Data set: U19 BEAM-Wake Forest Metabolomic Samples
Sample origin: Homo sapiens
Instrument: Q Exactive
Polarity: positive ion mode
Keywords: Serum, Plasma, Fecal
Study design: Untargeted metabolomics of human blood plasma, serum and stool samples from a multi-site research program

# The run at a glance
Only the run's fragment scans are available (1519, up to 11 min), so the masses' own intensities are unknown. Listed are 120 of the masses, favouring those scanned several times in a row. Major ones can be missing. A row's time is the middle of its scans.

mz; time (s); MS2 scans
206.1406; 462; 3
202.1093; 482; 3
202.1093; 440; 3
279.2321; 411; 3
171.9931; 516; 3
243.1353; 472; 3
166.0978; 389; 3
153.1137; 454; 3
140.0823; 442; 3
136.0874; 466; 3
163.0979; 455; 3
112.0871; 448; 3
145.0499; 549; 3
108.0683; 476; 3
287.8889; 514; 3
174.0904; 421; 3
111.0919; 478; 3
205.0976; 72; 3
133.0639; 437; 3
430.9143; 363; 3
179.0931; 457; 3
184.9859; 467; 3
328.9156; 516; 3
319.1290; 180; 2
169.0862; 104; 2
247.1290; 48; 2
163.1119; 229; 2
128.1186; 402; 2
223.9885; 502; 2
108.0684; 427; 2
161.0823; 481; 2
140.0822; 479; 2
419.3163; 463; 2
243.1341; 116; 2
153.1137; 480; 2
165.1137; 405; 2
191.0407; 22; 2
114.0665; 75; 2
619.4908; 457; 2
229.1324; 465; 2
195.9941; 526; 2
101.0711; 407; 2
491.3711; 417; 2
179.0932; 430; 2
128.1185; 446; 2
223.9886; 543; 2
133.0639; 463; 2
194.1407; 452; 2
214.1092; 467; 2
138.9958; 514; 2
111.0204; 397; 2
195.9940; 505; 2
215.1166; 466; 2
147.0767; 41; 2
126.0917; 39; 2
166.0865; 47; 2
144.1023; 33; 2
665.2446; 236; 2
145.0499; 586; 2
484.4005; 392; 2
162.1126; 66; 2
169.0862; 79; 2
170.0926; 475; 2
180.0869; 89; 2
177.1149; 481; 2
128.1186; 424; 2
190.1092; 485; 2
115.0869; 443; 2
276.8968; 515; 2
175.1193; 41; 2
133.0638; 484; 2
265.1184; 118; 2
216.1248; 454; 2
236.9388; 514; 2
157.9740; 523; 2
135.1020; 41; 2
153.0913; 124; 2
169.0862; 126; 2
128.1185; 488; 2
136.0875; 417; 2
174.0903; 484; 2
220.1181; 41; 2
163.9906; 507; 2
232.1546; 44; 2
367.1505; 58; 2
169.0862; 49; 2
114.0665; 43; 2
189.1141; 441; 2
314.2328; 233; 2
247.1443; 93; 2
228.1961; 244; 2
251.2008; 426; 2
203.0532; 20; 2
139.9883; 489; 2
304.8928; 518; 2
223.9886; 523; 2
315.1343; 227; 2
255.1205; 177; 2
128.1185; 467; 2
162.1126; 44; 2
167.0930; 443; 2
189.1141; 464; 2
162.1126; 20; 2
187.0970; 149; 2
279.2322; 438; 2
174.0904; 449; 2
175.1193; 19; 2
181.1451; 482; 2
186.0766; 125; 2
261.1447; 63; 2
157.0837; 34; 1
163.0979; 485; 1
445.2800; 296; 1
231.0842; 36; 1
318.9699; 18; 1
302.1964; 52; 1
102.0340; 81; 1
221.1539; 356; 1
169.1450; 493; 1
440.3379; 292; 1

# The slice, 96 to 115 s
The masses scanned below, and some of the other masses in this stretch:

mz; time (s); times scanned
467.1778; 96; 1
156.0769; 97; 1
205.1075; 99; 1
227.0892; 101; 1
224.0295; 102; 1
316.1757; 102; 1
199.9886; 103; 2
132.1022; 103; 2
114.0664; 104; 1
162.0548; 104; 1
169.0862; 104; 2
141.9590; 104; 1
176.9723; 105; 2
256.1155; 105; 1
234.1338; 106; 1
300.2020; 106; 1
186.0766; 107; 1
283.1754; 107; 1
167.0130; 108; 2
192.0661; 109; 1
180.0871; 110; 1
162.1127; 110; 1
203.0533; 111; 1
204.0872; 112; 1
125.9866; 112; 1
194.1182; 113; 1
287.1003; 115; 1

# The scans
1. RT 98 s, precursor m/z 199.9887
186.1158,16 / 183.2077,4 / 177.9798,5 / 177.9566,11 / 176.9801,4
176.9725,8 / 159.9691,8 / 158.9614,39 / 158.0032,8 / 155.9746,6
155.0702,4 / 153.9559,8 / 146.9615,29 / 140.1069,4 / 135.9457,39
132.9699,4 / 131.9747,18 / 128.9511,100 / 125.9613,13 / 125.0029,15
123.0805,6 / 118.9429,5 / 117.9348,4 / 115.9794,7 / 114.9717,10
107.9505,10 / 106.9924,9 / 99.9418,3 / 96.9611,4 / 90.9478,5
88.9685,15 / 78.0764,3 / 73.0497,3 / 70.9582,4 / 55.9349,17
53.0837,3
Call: Reads as inorganic or metal-containing ion. Confidence 0.80.

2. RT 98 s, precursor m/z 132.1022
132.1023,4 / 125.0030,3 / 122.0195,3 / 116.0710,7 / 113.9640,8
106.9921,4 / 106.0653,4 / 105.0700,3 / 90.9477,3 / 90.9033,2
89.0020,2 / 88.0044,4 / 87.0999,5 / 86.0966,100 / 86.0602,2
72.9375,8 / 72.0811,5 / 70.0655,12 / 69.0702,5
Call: Ion C6H14NO2+, likely [M+H]+ of C6H13NO2; structure open. This scan alone may not settle the call. Confidence 0.84.
Chance of each structure for C6H13NO2 [M+H]+:
Isoleucine, CCC(C)C(N)C(=O)O 10%
Leucine, CC(C)CC(N)C(=O)O 3%
something else 87%
Peak assignments:
132.1023 = C6H14NO2+ precursor
116.0710 = C5H10NO2+
86.0966 = C5H12N+
72.0811 = C4H10N+
70.0655 = C4H8N+
69.0702 = C5H9+

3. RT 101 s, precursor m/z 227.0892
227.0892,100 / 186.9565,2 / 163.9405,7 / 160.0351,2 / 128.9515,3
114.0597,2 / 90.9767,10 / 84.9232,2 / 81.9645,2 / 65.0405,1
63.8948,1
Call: Reads as inorganic or metal-containing ion. This scan alone may not settle the call. Confidence 0.78.

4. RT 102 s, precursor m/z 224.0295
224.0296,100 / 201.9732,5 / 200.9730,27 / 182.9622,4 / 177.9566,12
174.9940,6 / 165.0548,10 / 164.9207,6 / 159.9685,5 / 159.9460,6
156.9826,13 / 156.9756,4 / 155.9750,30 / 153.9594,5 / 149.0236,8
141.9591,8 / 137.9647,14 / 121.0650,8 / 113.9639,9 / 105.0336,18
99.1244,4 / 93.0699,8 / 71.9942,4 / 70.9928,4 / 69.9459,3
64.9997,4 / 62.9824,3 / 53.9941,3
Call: Reads as inorganic or metal-containing ion. Confidence 0.80.

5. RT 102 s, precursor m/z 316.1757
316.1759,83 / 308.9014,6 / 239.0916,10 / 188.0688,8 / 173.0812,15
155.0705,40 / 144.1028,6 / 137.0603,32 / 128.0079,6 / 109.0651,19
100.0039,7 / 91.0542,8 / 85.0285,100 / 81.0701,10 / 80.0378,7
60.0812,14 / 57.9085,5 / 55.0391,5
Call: CAR 8:2;O2, C15H25NO6, [M+H]+; acylcarnitine by its class-specific fragments. Only the carbons, unsaturation and extra oxygens of the chain are known.
Peak assignments:
316.1759 = C15H26NO6+ precursor
239.0916 = C12H15O5+
173.0812 = C8H13O4+
155.0705 = C8H11O3+
144.1028 = C7H14NO2+
137.0603 = C8H9O2+
109.0651 = C7H9O+
100.0039 = C3H2NO3+
91.0542 = C7H7+
85.0285 = C4H5O2+
81.0701 = C6H9+
60.0812 = C3H10N+

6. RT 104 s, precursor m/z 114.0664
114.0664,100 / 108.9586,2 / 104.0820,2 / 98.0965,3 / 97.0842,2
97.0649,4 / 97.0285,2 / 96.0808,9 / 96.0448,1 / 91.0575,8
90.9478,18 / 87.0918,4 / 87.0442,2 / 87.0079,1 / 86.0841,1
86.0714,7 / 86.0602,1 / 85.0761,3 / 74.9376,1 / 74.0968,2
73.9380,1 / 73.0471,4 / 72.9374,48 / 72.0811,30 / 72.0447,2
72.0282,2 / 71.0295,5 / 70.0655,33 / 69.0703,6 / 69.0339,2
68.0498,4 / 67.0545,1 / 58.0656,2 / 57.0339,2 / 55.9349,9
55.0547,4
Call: Best ion formula, uncertain: C4H8N3O+.

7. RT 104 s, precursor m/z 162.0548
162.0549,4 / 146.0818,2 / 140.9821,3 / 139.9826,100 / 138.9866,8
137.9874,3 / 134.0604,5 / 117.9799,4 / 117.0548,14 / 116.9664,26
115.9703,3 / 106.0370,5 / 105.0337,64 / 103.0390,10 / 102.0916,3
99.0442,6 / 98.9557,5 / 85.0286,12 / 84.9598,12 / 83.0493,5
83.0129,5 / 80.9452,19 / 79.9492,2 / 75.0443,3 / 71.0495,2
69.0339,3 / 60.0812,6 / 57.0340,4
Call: Ion formula C9H8NO2+; adduct and structure open. Much of the strong signal is not assigned to this ion.

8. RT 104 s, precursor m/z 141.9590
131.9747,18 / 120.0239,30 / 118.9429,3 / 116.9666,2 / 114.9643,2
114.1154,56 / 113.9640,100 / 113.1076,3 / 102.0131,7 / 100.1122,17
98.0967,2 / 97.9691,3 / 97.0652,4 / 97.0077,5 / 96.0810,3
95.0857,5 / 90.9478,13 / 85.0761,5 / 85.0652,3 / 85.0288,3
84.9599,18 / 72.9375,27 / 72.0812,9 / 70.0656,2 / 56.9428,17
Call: Reads as inorganic or metal-containing ion. Confidence 0.80.

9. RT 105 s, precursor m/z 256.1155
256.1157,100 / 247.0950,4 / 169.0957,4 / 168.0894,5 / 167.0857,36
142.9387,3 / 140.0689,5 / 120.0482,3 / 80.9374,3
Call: Ion formula C10H19NNaO5+; adduct and structure open. Another ion of the same compound would help confirm this.

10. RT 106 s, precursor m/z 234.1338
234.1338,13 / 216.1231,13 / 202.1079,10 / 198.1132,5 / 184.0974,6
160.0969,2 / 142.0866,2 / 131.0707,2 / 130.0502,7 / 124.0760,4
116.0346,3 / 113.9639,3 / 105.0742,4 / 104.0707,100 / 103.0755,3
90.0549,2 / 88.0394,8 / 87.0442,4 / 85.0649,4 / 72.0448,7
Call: Tentatively Methyl pantothenate, COC(=O)CCNC(=O)C(O)C(C)(C)CO (C10H19NO5, [M+H]+). Confidence 0.65.
Chance of each structure for C10H19NO5 [M+H]+:
Methyl pantothenate, COC(=O)CCNC(=O)C(O)C(C)(C)CO 65%
something else 35%
Peak assignments:
234.1338 = C10H20NO5+ precursor
216.1231 = C10H18NO4+
202.1079 = C9H16NO4+
198.1132 = C10H16NO3+
184.0974 = C9H14NO3+
130.0502 = C5H8NO3+
124.0760 = C7H10NO+
104.0707 = C4H10NO2+
88.0394 = C3H6NO2+
85.0649 = C5H9O+
72.0448 = C3H6NO+

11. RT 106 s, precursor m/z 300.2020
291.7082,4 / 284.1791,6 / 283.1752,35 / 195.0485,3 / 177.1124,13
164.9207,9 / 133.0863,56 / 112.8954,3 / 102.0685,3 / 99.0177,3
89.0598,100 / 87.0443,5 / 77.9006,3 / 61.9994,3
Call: Likely Hexaethylene glycol, OCCOCCOCCOCCOCCOCCO (C12H26O7, [M+NH4]+). Confidence 0.70. Likely class: Organooxygen compounds.
Chance of each structure for C12H26O7 [M+NH4]+:
Hexaethylene glycol, OCCOCCOCCOCCOCCOCCO 70%
something else 30%
Peak assignments:
283.1752 = C12H27O7+
133.0863 = C6H13O3+ (*CCOCCOCCO)
89.0598 = C4H9O2+ (*CCOCCO)
87.0443 = C4H7O2+

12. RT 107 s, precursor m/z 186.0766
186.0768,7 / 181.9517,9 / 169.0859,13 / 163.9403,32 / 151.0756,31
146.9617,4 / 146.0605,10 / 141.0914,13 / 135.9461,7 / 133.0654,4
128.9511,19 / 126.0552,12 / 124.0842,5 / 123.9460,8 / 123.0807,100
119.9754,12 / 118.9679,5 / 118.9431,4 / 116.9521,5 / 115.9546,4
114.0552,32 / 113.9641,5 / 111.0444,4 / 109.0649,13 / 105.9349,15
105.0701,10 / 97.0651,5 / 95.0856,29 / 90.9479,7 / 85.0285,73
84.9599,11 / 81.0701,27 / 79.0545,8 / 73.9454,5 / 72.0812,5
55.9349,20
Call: Best ion formula, uncertain: C8H12NO4+. Another ion of the same compound would help confirm this.

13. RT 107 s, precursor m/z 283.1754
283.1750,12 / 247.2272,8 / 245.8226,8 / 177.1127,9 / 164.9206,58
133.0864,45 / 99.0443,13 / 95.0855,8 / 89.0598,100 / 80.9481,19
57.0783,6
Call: Elutes with scan 11, and the two masses fit one molecule, C12H26O7, as [M+NH4]+ there and [M+H]+ here. Hexaethylene glycol, OCCOCCOCCOCCOCCOCCO; C12H26O7, [M+H]+. No standard was run. Confidence 0.93. Likely class: Organooxygen compounds.
Chance of each structure for C12H26O7 [M+H]+:
Hexaethylene glycol, OCCOCCOCCOCCOCCOCCO 93%
something else 7%
Peak assignments:
283.1750 = C12H27O7+ precursor
177.1127 = C8H17O4+ (*CCOCCOCCOCCO)
133.0864 = C6H13O3+ (*CCOCCOCCO)
99.0443 = C5H7O2+
95.0855 = C7H11+
89.0598 = C4H9O2+ (*CCOCCO)

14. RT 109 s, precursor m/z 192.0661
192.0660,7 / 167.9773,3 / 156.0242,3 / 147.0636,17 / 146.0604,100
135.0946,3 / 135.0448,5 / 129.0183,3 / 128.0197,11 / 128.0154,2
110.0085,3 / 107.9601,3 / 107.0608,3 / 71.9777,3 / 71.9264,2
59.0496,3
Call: Tentatively 5-hydroxyindole-3-acetic acid, O=C(O)Cc1c[nH]c2ccc(O)cc12 (C10H9NO3, [M+H]+). This scan alone may not settle the call. Confidence 0.52.
Chance of each structure for C10H9NO3 [M+H]+:
5-hydroxyindole-3-acetic acid, O=C(O)Cc1c[nH]c2ccc(O)cc12 52%
(2-oxo-2,3-dihydro-1H-indol-3-yl)acetic acid, O=C(O)CC1C(O)=Nc2ccccc21 6%
something else 42%
Peak assignments:
192.0660 = C10H10NO3+ precursor
146.0604 = C9H8NO+
135.0448 = C8H7O2+

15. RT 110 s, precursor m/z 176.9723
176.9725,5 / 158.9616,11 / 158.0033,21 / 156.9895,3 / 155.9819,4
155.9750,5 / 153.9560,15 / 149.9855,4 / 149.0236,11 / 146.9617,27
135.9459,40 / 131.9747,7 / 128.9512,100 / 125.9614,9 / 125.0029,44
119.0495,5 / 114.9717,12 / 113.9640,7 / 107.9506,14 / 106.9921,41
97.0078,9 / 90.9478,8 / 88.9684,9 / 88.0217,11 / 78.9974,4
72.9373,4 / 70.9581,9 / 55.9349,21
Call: Reads as inorganic or metal-containing ion. Confidence 0.80.

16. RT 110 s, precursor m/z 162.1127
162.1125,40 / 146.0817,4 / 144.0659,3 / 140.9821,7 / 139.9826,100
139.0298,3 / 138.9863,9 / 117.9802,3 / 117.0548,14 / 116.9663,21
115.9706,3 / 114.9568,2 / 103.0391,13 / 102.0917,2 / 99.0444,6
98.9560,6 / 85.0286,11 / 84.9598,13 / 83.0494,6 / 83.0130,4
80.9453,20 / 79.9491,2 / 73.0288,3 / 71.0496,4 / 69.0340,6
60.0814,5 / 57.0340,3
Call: Ion formula C7H16NO3+; adduct and structure open. Much of the strong signal is not assigned to this ion.

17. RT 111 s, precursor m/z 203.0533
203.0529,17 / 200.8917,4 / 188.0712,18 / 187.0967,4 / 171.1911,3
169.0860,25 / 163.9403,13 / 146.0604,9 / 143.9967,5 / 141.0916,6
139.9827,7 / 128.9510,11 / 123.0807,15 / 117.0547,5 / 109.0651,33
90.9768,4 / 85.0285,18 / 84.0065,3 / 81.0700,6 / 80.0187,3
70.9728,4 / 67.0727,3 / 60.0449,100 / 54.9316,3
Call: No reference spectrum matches. No confident formula. Small ions: 117.0547 C5H9O3+, 85.0285 C4H5O2+, 60.0449 C2H6NO+.

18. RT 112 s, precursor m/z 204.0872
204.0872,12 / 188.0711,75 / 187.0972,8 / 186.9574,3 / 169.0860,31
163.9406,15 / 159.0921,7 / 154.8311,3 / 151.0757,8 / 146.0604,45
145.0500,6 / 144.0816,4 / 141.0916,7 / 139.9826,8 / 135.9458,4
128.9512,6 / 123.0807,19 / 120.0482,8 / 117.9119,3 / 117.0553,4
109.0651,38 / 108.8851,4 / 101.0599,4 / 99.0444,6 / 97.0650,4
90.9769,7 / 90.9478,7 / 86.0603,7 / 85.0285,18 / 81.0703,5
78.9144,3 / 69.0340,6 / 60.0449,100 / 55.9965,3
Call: Ion formula C8H14NO5+; adduct and structure open. This scan alone may not settle the call.

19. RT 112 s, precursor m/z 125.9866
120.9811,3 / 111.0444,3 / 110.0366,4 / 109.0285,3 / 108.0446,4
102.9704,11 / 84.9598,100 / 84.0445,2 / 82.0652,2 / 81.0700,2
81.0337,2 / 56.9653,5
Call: Reads as calcium adduct ion (CaC3H4NO2+). Confidence 0.65.

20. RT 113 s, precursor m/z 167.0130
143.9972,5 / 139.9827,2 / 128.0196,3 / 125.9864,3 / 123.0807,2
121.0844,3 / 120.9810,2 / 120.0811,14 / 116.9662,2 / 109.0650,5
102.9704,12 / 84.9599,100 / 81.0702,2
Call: Reads as inorganic or metal-containing ion. Confidence 0.80.

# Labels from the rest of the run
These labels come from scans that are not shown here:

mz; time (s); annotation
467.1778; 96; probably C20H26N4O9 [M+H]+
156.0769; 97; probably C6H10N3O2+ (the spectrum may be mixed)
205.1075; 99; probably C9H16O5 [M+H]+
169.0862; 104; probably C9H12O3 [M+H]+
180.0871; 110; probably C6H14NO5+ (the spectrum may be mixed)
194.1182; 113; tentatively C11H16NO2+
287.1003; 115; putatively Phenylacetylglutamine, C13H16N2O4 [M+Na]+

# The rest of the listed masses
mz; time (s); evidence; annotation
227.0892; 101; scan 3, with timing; probably [M+Na]+ of the molecule that gives 205.1075 (C9H16O5)
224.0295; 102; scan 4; probably an inorganic or metal-containing ion
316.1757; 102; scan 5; CAR 8:2;O2, C15H25NO6 [M+H]+
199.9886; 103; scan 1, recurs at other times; probably an inorganic or metal-containing ion (perhaps background, or a peak's tail)
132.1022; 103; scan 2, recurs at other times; probably C6H13NO2 [M+H]+ (perhaps background, or a peak's tail)
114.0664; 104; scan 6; tentatively C4H8N3O+
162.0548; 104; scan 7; probably C9H8NO2+ (the spectrum may be mixed)
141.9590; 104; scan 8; probably an inorganic or metal-containing ion
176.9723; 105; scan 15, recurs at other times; probably an inorganic or metal-containing ion (perhaps background, or a peak's tail)
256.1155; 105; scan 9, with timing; probably [M+Na]+ of the molecule that gives 234.1338 (tentatively Methyl pantothenate)
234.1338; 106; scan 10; tentatively Methyl pantothenate, C10H19NO5 [M+H]+
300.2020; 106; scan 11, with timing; probably [M+NH4]+ of the molecule that gives 283.1754 (Hexaethylene glycol), usually a lab contaminant
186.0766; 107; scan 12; tentatively C8H12NO4+
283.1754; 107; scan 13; Hexaethylene glycol, C12H26O7 [M+H]+, usually a lab contaminant
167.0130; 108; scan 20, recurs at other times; probably an inorganic or metal-containing ion (perhaps background, or a peak's tail)
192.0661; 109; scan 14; tentatively 5-hydroxyindole-3-acetic acid, C10H9NO3 [M+H]+
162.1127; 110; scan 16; probably C7H16NO3+ (the spectrum may be mixed)
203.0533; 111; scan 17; not assigned
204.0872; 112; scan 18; probably C8H14NO5+
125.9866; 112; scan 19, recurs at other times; probably a calcium adduct ion (perhaps background, or a peak's tail)

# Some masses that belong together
- At 99 s, 2 masses probably come from one molecule, C9H16O5: 205.1075 [M+H]+ and 227.0892 [M+Na]+.
- At 106 s, 2 masses probably come from one molecule, tentatively Methyl pantothenate (C10H19NO5): 234.1338 [M+H]+ and 256.1155 [M+Na]+.
- At 107 s, 2 masses probably come from one molecule, Hexaethylene glycol (C12H26O7), usually a lab contaminant: 283.1754 [M+H]+ and 300.2020 [M+NH4]+.